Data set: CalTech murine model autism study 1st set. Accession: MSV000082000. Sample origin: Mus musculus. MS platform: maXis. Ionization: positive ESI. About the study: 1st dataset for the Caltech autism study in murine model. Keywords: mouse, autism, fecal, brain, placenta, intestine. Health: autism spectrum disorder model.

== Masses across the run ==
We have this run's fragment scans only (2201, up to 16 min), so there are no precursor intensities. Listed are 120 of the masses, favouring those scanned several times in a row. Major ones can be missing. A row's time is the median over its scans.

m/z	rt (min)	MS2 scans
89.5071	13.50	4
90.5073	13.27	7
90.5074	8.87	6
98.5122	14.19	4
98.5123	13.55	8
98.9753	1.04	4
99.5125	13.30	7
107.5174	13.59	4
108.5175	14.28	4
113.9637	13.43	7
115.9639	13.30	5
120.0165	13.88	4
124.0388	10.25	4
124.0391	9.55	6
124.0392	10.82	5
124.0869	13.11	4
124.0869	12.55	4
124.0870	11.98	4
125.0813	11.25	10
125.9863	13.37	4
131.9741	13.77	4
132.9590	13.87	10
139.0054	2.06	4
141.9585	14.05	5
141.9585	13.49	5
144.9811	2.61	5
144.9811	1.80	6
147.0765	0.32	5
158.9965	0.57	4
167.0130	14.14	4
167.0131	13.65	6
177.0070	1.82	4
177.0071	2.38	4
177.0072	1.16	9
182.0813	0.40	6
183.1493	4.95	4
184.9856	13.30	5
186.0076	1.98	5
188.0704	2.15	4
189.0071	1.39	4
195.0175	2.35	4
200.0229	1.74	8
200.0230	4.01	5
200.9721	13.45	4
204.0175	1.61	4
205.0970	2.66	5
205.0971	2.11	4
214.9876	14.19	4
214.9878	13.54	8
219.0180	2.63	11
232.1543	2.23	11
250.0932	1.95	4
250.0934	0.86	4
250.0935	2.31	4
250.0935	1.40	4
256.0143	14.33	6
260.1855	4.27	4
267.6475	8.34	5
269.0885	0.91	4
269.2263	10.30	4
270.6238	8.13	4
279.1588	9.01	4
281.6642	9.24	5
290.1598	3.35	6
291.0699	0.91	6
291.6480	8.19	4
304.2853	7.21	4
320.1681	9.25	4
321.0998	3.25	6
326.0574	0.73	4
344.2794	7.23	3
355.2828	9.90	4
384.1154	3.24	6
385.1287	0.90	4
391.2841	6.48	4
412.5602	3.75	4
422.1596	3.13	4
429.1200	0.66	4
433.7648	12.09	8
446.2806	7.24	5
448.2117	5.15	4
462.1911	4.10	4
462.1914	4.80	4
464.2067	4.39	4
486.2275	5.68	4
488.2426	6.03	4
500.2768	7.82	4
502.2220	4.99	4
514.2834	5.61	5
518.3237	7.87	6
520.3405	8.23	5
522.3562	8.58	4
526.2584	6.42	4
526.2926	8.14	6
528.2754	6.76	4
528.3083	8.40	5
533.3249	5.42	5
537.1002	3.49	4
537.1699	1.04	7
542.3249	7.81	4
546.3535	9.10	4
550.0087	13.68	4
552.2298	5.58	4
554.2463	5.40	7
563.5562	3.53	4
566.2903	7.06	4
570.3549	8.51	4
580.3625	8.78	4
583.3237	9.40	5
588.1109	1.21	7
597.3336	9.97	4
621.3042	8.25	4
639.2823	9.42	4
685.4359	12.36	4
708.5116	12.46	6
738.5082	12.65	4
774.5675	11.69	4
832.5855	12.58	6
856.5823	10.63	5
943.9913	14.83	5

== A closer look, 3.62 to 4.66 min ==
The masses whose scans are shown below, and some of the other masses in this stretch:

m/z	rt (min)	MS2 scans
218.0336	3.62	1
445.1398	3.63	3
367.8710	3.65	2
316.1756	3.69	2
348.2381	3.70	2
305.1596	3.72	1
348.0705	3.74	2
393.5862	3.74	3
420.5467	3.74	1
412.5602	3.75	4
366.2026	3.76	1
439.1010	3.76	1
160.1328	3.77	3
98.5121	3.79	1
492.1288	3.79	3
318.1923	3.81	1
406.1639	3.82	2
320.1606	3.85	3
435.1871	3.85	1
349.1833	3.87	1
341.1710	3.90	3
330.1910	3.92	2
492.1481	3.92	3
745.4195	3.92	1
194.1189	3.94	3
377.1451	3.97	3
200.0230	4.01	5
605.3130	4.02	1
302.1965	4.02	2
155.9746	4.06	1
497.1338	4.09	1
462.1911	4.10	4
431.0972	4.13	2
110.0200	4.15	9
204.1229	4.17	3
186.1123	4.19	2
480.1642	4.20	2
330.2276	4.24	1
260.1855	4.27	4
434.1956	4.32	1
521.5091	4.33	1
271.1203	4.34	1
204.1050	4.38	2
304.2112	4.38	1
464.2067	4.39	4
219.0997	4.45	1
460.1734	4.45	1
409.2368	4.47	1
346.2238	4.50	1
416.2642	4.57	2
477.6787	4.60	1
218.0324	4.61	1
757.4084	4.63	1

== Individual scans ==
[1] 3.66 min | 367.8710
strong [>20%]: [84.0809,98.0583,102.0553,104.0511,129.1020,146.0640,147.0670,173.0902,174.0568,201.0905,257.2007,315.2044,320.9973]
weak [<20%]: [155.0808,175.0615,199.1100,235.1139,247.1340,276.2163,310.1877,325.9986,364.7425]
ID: Unassigned.

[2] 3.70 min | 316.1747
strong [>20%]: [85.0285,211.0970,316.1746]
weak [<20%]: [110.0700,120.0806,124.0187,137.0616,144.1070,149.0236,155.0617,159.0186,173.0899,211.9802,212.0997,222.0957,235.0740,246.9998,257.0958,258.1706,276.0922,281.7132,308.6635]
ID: Tentative composition C15H26NO6+. The call may need more than this one scan.

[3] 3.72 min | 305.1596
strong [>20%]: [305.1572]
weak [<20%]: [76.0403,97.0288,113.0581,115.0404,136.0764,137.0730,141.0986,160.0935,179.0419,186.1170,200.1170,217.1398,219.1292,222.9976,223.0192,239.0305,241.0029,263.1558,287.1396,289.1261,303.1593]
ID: Unknown.

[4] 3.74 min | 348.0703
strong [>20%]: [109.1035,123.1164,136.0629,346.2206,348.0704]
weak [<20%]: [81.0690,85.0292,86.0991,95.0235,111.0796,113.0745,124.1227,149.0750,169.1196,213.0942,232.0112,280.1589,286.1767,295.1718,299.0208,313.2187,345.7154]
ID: Tentative composition C10H15N5O7P+.
Peak formulas, by exact mass: 81.0690 = C6H9+; 85.0292 = C4H5O2+; 95.0235 = C4H3N2O+; 232.0112 = C6H7N3O5P+; 348.0704 = C10H15N5O7P+ precursor

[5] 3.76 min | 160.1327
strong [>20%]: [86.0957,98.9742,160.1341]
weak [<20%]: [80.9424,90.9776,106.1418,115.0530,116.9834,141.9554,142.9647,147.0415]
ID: Tentative composition C8H18NO2+. A better scan would help confirm this.

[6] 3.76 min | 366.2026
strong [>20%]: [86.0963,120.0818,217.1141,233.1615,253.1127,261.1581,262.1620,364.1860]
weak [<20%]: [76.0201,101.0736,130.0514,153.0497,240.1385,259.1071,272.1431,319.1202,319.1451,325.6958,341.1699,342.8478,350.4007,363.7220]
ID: Likely formula C18H27N3O5 ([M+H]+, ion C18H28N3O5+).

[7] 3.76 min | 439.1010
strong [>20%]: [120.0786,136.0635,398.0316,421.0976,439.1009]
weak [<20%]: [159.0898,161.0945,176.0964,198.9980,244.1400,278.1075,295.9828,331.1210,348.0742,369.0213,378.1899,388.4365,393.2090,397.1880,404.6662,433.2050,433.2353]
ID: Tentative composition C21H20NaO9+. The call may need more than this one scan. Some main peaks are unassigned, so the spectrum may be mixed.

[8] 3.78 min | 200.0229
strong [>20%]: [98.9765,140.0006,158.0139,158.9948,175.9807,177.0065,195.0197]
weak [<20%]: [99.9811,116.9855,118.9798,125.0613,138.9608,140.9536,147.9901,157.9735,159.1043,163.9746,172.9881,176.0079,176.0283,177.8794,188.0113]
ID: Reads as calcium adduct ion (CaC6H10NO4+).

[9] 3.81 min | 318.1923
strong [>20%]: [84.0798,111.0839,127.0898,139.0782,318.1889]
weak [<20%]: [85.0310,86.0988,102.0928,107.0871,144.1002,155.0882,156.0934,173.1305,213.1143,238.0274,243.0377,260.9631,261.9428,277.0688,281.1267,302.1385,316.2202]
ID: Tentative composition C15H28NO6+. The call may need more than this one scan. Some main peaks are unassigned, so the spectrum may be mixed.

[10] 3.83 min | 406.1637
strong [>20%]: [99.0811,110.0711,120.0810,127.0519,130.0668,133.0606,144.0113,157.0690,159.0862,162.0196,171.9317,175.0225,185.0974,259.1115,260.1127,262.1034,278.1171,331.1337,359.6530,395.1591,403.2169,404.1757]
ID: No annotation.

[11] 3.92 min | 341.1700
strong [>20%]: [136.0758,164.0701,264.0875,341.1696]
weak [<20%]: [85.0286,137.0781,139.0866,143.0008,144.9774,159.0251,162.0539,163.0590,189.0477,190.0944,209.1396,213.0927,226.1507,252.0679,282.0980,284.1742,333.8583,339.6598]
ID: No confident match or formula.

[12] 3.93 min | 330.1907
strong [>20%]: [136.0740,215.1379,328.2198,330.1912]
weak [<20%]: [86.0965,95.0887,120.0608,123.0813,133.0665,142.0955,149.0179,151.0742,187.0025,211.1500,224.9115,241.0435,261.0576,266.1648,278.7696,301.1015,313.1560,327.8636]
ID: Unassigned.

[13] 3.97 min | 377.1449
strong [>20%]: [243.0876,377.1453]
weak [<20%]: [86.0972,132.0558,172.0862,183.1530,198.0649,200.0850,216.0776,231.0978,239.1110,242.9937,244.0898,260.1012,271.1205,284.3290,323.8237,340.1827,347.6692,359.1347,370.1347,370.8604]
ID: [M+H]+ of C17H20N4O6; best candidate, uncertain: Riboflavin, Cc1cc2nc3c(=O)[nH]c(=O)nc-3n(CC(O)C(O)C(O)CO)c2cc1C. Class: Pteridines and derivatives.
Candidates for C17H20N4O6 [M+H]+, with the chance of each: Riboflavin, Cc1cc2nc3c(=O)[nH]c(=O)nc-3n(CC(O)C(O)C(O)CO)c2cc1C: 66%; other: 34%
Peak formulas, by exact mass: 86.0972 = C5H12N+; 132.0558 = C7H6N3+; 172.0862 = C10H10N3+; 198.0649 = C11H8N3O+; 231.0978 = C9H15N2O5+; 243.0876 = C12H11N4O2+; 260.1012 = C13H14N3O3+; 359.1347 = C17H19N4O5+ (H2O lost); 377.1453 = C17H21N4O6+ precursor

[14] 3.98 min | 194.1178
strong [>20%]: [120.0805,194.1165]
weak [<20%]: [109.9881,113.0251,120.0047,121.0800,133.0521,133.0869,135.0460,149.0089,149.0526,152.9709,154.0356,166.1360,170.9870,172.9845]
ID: Likely formula C11H15NO2 ([M+H]+, ion C11H16NO2+).
Candidates for C11H15NO2 [M+H]+, with the chance of each: COCCc1ccc(NC(C)=O)cc1 (in silico): 9%; Ethyl L-phenylalanate, CCOC(=O)C(N)Cc1ccccc1: 8%; other: 83%
Peak formulas, by exact mass: 120.0805 = C8H10N+ (C3H6O2 lost); 133.0521 = C8H7NO+•; 194.1165 = C11H16NO2+ precursor

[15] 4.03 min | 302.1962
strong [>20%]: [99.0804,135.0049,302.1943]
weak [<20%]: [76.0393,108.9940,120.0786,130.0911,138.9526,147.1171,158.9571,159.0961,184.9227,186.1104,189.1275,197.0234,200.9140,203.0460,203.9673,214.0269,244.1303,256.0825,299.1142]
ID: Tentative composition C15H28NO5+. A better scan would help confirm this.

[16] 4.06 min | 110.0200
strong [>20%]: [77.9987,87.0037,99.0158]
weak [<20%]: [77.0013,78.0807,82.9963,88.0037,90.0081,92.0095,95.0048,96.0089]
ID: Likely inorganic or metal-containing ion. A better scan would help confirm this.

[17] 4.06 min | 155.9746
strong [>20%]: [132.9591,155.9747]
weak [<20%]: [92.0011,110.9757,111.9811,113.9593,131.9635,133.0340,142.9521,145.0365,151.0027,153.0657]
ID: Likely inorganic or metal-containing ion. A better scan would help confirm this.

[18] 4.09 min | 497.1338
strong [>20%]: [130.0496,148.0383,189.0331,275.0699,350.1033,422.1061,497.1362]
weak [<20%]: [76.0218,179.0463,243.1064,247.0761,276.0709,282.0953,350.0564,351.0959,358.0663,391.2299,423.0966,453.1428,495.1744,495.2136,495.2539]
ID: Likely formula C20H24N4O9S ([M+H]+, ion C20H25N4O9S+).
Peak formulas, by exact mass: 76.0218 = C2H6NS+; 130.0496 = C5H8NO3+; 148.0383 = C8H6NO2+; 350.0564 = C18H12N3O3S+; 350.1033 = C17H20NO5S+; 423.0966 = C17H19N4O7S+ (C3H6O2 lost); 453.1428 = C19H25N4O7S+ (CO2 lost); 497.1362 = C20H25N4O9S+ precursor

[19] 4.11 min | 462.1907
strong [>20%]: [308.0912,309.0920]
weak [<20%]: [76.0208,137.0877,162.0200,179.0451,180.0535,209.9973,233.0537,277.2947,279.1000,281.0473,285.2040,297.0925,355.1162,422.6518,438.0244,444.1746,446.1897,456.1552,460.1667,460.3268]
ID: Tentative composition C19H32N3O8S+. A better scan would help confirm this.
Peak formulas, by exact mass: 76.0208 = C2H6NS+; 179.0451 = C8H7N2O3+; 233.0537 = C11H9N2O4+; 285.2040 = C16H29O4+; 297.0925 = C18H17O2S+; 355.1162 = C12H23N2O8S+

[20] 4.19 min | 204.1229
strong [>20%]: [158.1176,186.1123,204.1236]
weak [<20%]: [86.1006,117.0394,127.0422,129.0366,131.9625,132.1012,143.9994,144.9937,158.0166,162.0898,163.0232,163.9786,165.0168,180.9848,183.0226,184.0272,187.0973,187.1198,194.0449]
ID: Composition C9H18NO4+; not identified further. Class: Carboxylic acids and derivatives.
Peak formulas, by exact mass: 132.1012 = C6H14NO2+ (C3H4O2 lost); 158.1176 = C8H16NO2+ (CH2O2 lost); 186.1123 = C9H16NO3+ (H2O lost); 204.1236 = C9H18NO4+ precursor

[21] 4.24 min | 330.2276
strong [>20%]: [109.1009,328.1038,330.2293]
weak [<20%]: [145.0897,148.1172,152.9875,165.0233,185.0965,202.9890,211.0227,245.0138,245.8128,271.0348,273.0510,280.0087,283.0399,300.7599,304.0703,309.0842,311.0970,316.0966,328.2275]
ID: Not annotated.

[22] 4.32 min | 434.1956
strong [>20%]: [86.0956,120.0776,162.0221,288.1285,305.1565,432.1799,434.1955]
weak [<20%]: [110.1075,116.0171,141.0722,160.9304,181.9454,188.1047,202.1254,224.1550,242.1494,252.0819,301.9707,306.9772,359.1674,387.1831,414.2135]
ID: No confident match or formula.

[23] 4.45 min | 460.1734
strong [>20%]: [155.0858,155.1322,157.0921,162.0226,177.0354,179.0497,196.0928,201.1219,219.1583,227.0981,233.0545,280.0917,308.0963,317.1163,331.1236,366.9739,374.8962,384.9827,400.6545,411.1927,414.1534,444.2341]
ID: Unknown.

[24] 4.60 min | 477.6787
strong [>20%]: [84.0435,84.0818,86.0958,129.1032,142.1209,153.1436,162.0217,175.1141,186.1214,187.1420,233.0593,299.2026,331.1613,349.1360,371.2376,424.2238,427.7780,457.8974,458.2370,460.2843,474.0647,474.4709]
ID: Unknown.

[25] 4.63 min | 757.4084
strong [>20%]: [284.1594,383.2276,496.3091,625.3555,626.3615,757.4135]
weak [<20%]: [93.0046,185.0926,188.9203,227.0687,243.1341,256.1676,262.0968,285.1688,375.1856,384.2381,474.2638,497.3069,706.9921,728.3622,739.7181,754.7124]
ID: Unknown.

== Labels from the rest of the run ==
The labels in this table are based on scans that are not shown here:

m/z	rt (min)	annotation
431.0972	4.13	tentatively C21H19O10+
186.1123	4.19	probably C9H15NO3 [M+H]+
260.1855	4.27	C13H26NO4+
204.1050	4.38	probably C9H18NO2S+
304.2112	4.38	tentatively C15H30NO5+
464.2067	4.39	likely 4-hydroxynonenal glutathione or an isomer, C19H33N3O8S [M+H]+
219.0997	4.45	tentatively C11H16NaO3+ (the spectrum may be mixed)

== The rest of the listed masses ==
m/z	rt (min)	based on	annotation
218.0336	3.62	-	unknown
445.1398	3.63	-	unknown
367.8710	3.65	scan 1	unknown
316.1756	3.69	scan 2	tentatively C15H26NO6+
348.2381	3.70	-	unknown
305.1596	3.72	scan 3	unknown
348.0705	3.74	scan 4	tentatively C10H15N5O7P+
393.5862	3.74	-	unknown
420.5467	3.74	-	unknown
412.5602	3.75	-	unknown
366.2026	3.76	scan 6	probably C18H27N3O5 [M+H]+
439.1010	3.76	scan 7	tentatively C21H20NaO9+ (the spectrum may be mixed)
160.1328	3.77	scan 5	tentatively C8H18NO2+
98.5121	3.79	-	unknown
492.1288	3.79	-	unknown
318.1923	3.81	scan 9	tentatively C15H28NO6+ (the spectrum may be mixed)
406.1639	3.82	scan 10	unknown
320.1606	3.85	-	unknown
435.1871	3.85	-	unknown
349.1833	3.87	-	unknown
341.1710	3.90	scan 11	unknown
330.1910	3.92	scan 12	unknown
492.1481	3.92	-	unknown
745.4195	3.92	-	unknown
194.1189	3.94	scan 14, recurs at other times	probably C11H15NO2 [M+H]+ (perhaps background, or a peak's tail)
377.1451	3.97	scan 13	tentatively Riboflavin, C17H20N4O6 [M+H]+
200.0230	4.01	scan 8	probably a calcium adduct ion
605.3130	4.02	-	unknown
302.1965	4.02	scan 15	tentatively C15H28NO5+
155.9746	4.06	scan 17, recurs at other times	probably an inorganic or metal-containing ion (perhaps background, or a peak's tail)
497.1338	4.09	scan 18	probably C20H24N4O9S [M+H]+
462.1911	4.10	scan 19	tentatively C19H32N3O8S+
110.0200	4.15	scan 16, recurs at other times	probably an inorganic or metal-containing ion (perhaps background, or a peak's tail)
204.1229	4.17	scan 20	C9H18NO4+
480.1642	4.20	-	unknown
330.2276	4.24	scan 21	unknown
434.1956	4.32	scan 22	unknown
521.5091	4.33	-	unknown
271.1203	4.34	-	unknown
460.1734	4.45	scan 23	unknown
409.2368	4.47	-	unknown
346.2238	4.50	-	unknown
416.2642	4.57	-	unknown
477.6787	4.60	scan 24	unknown
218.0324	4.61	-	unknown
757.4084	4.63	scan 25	unknown